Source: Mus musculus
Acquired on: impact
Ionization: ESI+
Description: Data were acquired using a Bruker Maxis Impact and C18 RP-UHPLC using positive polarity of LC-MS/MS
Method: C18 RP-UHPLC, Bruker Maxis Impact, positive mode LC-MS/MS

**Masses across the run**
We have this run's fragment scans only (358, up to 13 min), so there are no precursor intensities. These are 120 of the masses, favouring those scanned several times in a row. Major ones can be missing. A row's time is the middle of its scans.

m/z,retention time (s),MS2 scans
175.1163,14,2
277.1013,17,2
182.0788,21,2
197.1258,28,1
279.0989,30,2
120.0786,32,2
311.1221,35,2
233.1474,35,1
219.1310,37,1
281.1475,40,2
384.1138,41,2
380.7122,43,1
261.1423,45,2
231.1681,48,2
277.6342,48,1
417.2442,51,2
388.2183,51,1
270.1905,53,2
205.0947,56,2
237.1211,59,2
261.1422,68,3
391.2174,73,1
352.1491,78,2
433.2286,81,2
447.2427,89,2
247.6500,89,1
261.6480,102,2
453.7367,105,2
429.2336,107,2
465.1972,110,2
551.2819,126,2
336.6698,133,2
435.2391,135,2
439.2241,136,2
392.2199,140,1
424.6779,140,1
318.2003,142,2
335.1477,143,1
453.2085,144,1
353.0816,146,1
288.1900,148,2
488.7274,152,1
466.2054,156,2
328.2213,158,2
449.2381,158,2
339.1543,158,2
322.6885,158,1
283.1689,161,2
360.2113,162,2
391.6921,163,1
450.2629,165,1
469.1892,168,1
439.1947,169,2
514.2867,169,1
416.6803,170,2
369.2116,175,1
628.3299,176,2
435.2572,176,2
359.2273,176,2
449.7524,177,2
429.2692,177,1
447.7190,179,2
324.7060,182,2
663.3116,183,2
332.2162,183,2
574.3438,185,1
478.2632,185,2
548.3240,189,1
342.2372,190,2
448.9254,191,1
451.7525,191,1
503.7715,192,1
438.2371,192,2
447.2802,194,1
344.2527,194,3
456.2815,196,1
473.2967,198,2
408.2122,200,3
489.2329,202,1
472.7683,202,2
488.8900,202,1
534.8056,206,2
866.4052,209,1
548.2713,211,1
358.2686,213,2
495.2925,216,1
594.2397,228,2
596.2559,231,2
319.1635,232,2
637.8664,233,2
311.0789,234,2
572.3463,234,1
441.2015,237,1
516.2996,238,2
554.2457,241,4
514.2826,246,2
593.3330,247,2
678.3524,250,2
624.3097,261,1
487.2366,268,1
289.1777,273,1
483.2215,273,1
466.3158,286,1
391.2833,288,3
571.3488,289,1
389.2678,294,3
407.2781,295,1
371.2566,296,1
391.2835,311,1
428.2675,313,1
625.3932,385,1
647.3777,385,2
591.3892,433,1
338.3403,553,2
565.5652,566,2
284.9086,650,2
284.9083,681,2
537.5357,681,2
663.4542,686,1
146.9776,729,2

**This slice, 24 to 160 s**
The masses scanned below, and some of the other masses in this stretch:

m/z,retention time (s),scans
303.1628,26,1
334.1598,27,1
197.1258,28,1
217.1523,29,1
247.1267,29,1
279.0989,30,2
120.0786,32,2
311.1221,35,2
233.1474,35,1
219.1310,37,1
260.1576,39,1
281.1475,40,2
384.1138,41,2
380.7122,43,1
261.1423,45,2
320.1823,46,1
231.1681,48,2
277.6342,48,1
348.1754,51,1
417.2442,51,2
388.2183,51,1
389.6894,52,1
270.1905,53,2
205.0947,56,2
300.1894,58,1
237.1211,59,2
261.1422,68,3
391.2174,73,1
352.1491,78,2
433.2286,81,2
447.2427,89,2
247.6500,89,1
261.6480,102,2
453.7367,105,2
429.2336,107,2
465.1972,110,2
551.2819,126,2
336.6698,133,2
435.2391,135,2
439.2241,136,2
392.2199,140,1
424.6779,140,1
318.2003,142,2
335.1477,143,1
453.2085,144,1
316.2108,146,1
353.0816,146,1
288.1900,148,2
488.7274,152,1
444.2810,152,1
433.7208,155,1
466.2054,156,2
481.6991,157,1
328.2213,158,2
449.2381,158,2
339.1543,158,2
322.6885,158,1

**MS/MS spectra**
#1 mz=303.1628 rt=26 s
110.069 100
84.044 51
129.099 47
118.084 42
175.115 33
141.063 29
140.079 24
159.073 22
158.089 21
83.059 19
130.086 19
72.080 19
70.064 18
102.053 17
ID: Tentative composition C12H23N4O5+. A better scan would help confirm this.
Peak formulas, by exact mass:
  141.063 C6H9N2O2+
  140.079 C6H10N3O+
  130.086 C6H12NO2+
  118.084 C5H12NO2+
  110.069 C5H8N3+
  102.053 C4H8NO2+
  84.044 C4H6NO+
  83.059 C4H7N2+
  72.080 C4H10N+
  70.064 C4H8N+
Chance of each structure for C12H22N4O5 [M+H]+:
  Gln-Gly-Val, CC(C)C(NC(=O)CNC(=O)C(N)CCC(N)=O)C(=O)O 0.33
  not listed 0.67

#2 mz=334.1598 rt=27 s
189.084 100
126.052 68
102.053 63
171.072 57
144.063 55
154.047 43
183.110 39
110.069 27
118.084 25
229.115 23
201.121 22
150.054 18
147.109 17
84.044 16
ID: Tentatively Ser-Glu-Val, CC(C)C(NC(=O)C(CCC(=O)O)NC(=O)C(N)CO)C(=O)O or a related isomer (C13H23N3O7, [M+H]+).
Peak formulas, by exact mass:
  229.115 C10H17N2O4+
  201.121 C9H17N2O3+
  189.084 C7H13N2O4+
  183.110 C9H15N2O2+
  150.054 C8H8NO2+
  144.063 C6H10NO3+
  118.084 C5H12NO2+
  110.069 C5H8N3+
  102.053 C4H8NO2+
  84.044 C4H6NO+

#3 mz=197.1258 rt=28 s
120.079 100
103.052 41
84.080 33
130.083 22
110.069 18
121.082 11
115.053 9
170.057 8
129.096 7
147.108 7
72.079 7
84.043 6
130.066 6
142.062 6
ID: Tentatively Methyl l-phenylalaninate, COC(=O)C(N)Cc1ccccc1 or a related isomer (C10H13NO2, [M+NH4]+).
Peak formulas, by exact mass:
  115.053 C9H7+
  103.052 C8H7+
  84.080 C5H10N+
  84.043 C4H6NO+
  72.079 C4H10N+
Chance of each structure for C10H13NO2 [M+NH4]+:
  Methyl l-phenylalaninate, COC(=O)C(N)Cc1ccccc1 0.42
  N-(2-hydroxy-2-phenylethyl)acetamide, CC(=O)NCC(O)c1ccccc1 0.04
  not listed 0.54

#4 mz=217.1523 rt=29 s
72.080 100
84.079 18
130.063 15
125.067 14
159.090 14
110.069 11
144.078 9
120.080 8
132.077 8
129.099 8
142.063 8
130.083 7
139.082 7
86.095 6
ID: C10H21N2O3+; most likely C10H20N2O3 as [M+H]+. No structure assigned. Likely class: Carboxylic acids and derivatives. A better scan would help confirm this.
Peak formulas, by exact mass:
  86.095 C5H12N+
  84.079 C5H10N+
  72.080 C4H10N+

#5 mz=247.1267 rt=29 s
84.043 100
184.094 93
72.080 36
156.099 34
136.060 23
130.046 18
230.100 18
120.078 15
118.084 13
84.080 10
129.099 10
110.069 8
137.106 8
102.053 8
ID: [M+H]+ of C10H18N2O5; best candidate, uncertain: gamma-glutamylvaline, CC(C)C(NC(=O)CCC(N)C(=O)O)C(=O)O. Likely class: Carboxylic acids and derivatives.
Peak formulas, by exact mass:
  230.100 C10H16NO5+
  184.094 C9H14NO3+
  137.106 C8H13N2+
  118.084 C5H12NO2+
  102.053 C4H8NO2+
  84.080 C5H10N+
  84.043 C4H6NO+
  72.080 C4H10N+
Chance of each structure for C10H18N2O5 [M+H]+:
  gamma-glutamylvaline, CC(C)C(NC(=O)CCC(N)C(=O)O)C(=O)O 0.54
  2-amino-5-[[(1S)-1-carboxybutyl]amino]-5-oxopentanoic acid, CCCC(NC(=O)CCC(N)C(=O)O)C(=O)O 0.04
  H-glu-val-oh, CC(C)C(NC(=O)C(N)CCC(=O)O)C(=O)O 0.03
  not listed 0.39

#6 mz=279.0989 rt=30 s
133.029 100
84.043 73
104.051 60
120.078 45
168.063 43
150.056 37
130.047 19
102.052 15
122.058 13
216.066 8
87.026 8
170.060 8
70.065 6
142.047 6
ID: [M+H]+ of C10H18N2O5S, probably gamma-Glutamylmethionine, CSCCC(NC(=O)CCC(N)C(=O)O)C(=O)O. Likely class: Carboxylic acids and derivatives.
Peak formulas, by exact mass:
  216.066 C9H14NO3S+
  170.060 C8H12NOS+
  168.063 C8H10NO3+
  150.056 C5H12NO2S+ (piece *NC(CCSC)C(=O)O)
  142.047 C6H8NO3+
  133.029 C5H9O2S+ (piece *C(CCSC)C(=O)O)
  130.047 C5H8NO3+ (piece *C(=O)CCC(N)C(=O)O)
  122.058 C7H8NO+
  104.051 C4H10NS+
  102.052 C4H8NO2+ (piece *CCC(N)C(=O)O)
  87.026 C4H7S+
  84.043 C4H6NO+
  70.065 C4H8N+
Chance of each structure for C10H18N2O5S [M+H]+:
  gamma-Glutamylmethionine, CSCCC(NC(=O)CCC(N)C(=O)O)C(=O)O 0.78
  not listed 0.22

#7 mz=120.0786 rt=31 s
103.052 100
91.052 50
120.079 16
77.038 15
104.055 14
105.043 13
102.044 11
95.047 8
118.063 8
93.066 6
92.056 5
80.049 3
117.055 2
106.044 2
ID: Mass differences fit NH3 to 103.052. Fragments with one fitting formula: 77.038 C6H5+.

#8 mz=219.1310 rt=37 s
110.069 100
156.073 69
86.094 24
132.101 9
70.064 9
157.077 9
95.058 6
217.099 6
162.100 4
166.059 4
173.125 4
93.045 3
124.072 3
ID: Tentative composition C9H19N2O4+.

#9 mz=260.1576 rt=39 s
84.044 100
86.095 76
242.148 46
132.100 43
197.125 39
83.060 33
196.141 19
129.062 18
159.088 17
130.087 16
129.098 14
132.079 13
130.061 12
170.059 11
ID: Tentatively Gln-Leu, CC(C)CC(NC(=O)C(N)CCC(N)=O)C(=O)O or a related isomer (C11H21N3O4, [M+H]+). Likely class: Carboxylic acids and derivatives.
Peak formulas, by exact mass:
  242.148 C11H20N3O3+
  197.125 C10H17N2O2+
  196.141 C10H18N3O+
  132.100 C6H14NO2+
  132.079 C9H10N+
  86.095 C5H12N+
  84.044 C4H6NO+
  83.060 C4H7N2+

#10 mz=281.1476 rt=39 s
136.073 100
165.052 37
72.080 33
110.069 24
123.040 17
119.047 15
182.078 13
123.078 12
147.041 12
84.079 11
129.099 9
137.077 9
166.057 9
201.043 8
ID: C14H21N2O4+; most likely C14H20N2O4 as [M+H]+. No structure assigned. Likely class: Carboxylic acids and derivatives.
Peak formulas, by exact mass:
  182.078 C9H12NO3+
  165.052 C9H9O3+
  147.041 C9H7O2+
  123.078 C8H11O+
  119.047 C8H7O+
  84.079 C5H10N+
  72.080 C4H10N+

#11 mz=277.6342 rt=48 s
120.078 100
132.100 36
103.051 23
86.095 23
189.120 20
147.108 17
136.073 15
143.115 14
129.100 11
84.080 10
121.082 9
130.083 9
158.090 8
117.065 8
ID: Not annotated.

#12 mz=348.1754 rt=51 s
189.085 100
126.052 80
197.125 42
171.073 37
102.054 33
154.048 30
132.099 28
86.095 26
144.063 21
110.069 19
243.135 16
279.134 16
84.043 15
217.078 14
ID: C14H26N3O7+; most likely C14H25N3O7 as [M+H]+. No structure assigned.
Peak formulas, by exact mass:
  217.078 C8H13N2O5+
  197.125 C10H17N2O2+
  189.085 C7H13N2O4+
  171.073 C7H11N2O3+
  154.048 C7H8NO3+
  144.063 C6H10NO3+
  132.099 C6H14NO2+
  110.069 C5H8N3+
  102.054 C4H8NO2+
  86.095 C5H12N+
  84.043 C4H6NO+
Chance of each structure for C14H25N3O7 [M+H]+:
  Ser-Glu-Leu, CC(C)CC(NC(=O)C(CCC(=O)O)NC(=O)C(N)CO)C(=O)O 0.12
  Ser-Glu-Ile, CCC(C)C(NC(=O)C(CCC(=O)O)NC(=O)C(N)CO)C(=O)O 0.10
  not listed 0.78

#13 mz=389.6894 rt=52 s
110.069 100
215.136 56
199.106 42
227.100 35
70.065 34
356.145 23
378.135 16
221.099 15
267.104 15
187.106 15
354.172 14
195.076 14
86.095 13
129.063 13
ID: Fragments with one fitting formula: 86.095 C5H12N+, 70.065 C4H8N+.

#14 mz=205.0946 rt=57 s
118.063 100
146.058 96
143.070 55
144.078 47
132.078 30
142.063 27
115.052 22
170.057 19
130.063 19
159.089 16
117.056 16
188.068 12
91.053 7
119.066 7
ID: [M+H]+ of C11H12N2O2, probably Tryptophan, NC(Cc1c[nH]c2ccccc12)C(=O)O. Likely class: Indoles and derivatives.
Peak formulas, by exact mass:
  188.068 C11H10NO2+
  170.057 C11H8NO+
  159.089 C10H11N2+ tryptophan immonium
  146.058 C9H8NO+
  144.078 C10H10N+
  142.063 C10H8N+
  132.078 C9H10N+ (piece *Cc1c[nH]c2ccccc12)
  130.063 C9H8N+ indolylmethyl (quinolinium)
  118.063 C8H8N+ (piece *c1c[nH]c2ccccc12)
  115.052 C9H7+
  91.053 C7H7+
Chance of each structure for C11H12N2O2 [M+H]+:
  Tryptophan, NC(Cc1c[nH]c2ccccc12)C(=O)O 0.72
  not listed 0.28

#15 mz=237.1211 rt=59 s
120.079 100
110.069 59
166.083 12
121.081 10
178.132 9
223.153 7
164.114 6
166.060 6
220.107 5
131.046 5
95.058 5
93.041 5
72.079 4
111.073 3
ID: C12H17N2O3+; most likely C12H16N2O3 as [M+H]+. No structure assigned. A better scan would help confirm this.
Peak formulas, by exact mass:
  95.058 C5H7N2+

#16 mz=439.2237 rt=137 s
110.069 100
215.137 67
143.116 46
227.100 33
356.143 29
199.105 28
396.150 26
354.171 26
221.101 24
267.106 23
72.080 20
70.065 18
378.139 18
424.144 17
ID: Fragments with one fitting formula: 72.080 C4H10N+, 70.065 C4H8N+.

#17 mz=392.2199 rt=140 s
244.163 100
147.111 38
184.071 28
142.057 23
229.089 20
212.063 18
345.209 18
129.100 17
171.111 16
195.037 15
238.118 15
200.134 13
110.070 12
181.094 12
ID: No confident match or formula.

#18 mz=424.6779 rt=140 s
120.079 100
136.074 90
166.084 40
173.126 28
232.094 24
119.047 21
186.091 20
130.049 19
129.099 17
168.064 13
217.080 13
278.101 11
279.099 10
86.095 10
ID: Fragments with one fitting formula: 130.049 C5H8NO3+, 86.095 C5H12N+.

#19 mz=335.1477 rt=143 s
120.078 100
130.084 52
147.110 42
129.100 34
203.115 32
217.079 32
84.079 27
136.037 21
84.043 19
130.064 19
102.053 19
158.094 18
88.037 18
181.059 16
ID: Fragments with one fitting formula: 147.110 C6H15N2O2+, 130.064 C9H8N+, 102.053 C4H8NO2+, 88.037 C3H6NO2+, 84.079 C5H10N+.

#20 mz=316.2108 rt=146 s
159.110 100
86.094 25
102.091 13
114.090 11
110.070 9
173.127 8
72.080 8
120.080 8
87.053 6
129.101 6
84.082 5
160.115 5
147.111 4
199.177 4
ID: Ion formula C16H30NO5+; adduct and structure open. A better scan would help confirm this. Some main peaks are unassigned, so the spectrum may be mixed.

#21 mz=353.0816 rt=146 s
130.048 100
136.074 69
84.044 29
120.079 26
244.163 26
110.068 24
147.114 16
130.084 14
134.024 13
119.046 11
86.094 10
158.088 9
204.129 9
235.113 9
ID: Fragments with one fitting formula: 86.094 C5H12N+, 84.044 C4H6NO+.

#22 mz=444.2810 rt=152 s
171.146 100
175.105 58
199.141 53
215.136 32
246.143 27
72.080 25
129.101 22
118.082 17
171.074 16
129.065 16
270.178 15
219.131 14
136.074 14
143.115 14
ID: C20H38N5O6+; most likely C20H37N5O6 as [M+H]+. No structure assigned.
Peak formulas, by exact mass:
  270.178 C13H24N3O3+
  246.143 C10H20N3O4+
  219.131 C9H19N2O4+
  215.136 C10H19N2O3+
  199.141 C10H19N2O2+
  171.074 C7H11N2O3+
  129.101 C6H13N2O+
  129.065 C5H9N2O2+
  72.080 C4H10N+
Chance of each structure for C20H37N5O6 [M+H]+:
  CC(NC(=O)C(NC(=O)C(N)C(C)C)C(C)C)C(=O)NCC(=O)NC(C(=O)O)C(C)C (in silico) 0.19
  not listed 0.81

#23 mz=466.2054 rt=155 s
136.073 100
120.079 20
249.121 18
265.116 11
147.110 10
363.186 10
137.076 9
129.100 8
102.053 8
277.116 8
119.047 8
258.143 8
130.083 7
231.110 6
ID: Fragments with one fitting formula: 147.110 C6H15N2O2+, 102.053 C4H8NO2+.

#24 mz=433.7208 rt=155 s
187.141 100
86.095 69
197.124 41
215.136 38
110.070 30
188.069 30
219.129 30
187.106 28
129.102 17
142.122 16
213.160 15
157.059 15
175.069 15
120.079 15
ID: Fragments with one fitting formula: 86.095 C5H12N+.

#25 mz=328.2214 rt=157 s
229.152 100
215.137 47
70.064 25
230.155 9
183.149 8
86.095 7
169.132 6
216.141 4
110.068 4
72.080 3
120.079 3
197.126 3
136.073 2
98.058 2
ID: Tentatively CCC(C)C(NC(=O)C1CCCN1C(=O)C(N)C(C)C)C(=O)O or a related isomer (C16H29N3O4, [M+H]+).
Peak formulas, by exact mass:
  229.152 C11H21N2O3+
  215.137 C10H19N2O3+
  183.149 C10H19N2O+
  169.132 C9H17N2O+
  86.095 C5H12N+
  70.064 C4H8N+
Chance of each structure for C16H29N3O4 [M+H]+:
  CCC(C)C(NC(=O)C1CCCN1C(=O)C(N)C(C)C)C(=O)O 0.32
  Diprotin B, CC(C)CC(NC(=O)C1CCCN1C(=O)C(N)C(C)C)C(=O)O 0.21
  Ile-Pro-Val, CCC(C)C(N)C(=O)N1CCCC1C(=O)NC(C(=O)O)C(C)C 0.04
  not listed 0.43

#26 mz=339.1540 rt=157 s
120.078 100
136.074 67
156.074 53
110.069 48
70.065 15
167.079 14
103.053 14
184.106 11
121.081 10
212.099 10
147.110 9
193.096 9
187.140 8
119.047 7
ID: Fragments with one fitting formula: 70.065 C4H8N+.

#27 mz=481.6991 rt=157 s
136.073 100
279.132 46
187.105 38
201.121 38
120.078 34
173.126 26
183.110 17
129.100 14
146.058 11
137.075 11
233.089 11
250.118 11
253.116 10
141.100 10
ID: Unassigned.

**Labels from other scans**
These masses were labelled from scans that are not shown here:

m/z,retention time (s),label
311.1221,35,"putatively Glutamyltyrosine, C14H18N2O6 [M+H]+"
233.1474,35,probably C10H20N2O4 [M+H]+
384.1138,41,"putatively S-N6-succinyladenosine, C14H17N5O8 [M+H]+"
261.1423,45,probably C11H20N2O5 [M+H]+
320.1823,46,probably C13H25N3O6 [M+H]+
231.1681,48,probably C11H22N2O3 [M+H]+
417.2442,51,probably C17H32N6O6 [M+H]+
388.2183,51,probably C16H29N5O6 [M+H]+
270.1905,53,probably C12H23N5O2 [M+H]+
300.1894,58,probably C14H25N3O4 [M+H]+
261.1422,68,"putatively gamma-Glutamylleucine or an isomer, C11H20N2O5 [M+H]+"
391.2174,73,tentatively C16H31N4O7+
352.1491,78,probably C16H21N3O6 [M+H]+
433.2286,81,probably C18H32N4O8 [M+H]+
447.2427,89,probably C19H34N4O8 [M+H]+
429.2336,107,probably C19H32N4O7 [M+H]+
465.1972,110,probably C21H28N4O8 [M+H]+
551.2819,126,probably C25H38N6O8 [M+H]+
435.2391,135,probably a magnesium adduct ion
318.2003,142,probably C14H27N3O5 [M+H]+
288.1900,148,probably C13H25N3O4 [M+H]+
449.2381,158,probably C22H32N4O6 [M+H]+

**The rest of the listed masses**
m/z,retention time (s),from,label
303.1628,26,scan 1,tentatively C12H23N4O5+
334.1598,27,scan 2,"tentatively Ser-Glu-Val or an isomer, C13H23N3O7 [M+H]+"
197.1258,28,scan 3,"tentatively Methyl l-phenylalaninate or an isomer, C10H13NO2 [M+NH4]+"
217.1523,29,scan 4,probably C10H20N2O3 [M+H]+
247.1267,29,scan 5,"tentatively gamma-glutamylvaline, C10H18N2O5 [M+H]+"
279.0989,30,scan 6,"likely gamma-Glutamylmethionine, C10H18N2O5S [M+H]+"
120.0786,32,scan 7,unknown
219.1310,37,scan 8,tentatively C9H19N2O4+
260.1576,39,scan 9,"tentatively Gln-Leu or an isomer, C11H21N3O4 [M+H]+"
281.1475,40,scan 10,probably C14H20N2O4 [M+H]+
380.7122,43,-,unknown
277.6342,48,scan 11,unknown
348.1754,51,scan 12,probably C14H25N3O7 [M+H]+
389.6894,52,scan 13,unknown
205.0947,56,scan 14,"likely Tryptophan, C11H12N2O2 [M+H]+"
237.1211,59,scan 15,probably C12H16N2O3 [M+H]+
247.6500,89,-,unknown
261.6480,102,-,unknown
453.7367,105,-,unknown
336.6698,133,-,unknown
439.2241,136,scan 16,unknown
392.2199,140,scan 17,unknown
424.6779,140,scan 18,unknown
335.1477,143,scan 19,unknown
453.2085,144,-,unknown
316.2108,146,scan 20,probably C16H30NO5+ (the spectrum may be mixed)
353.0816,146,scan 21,unknown
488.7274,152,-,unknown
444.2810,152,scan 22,probably C20H37N5O6 [M+H]+
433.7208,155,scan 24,unknown
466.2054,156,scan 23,unknown
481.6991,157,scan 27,unknown
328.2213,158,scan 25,"tentatively CCC(C)C(NC(=O)C1CCCN1C(=O)C(N)C(C)C)C(=O)O or an isomer, C16H29N3O4 [M+H]+"
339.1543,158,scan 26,unknown
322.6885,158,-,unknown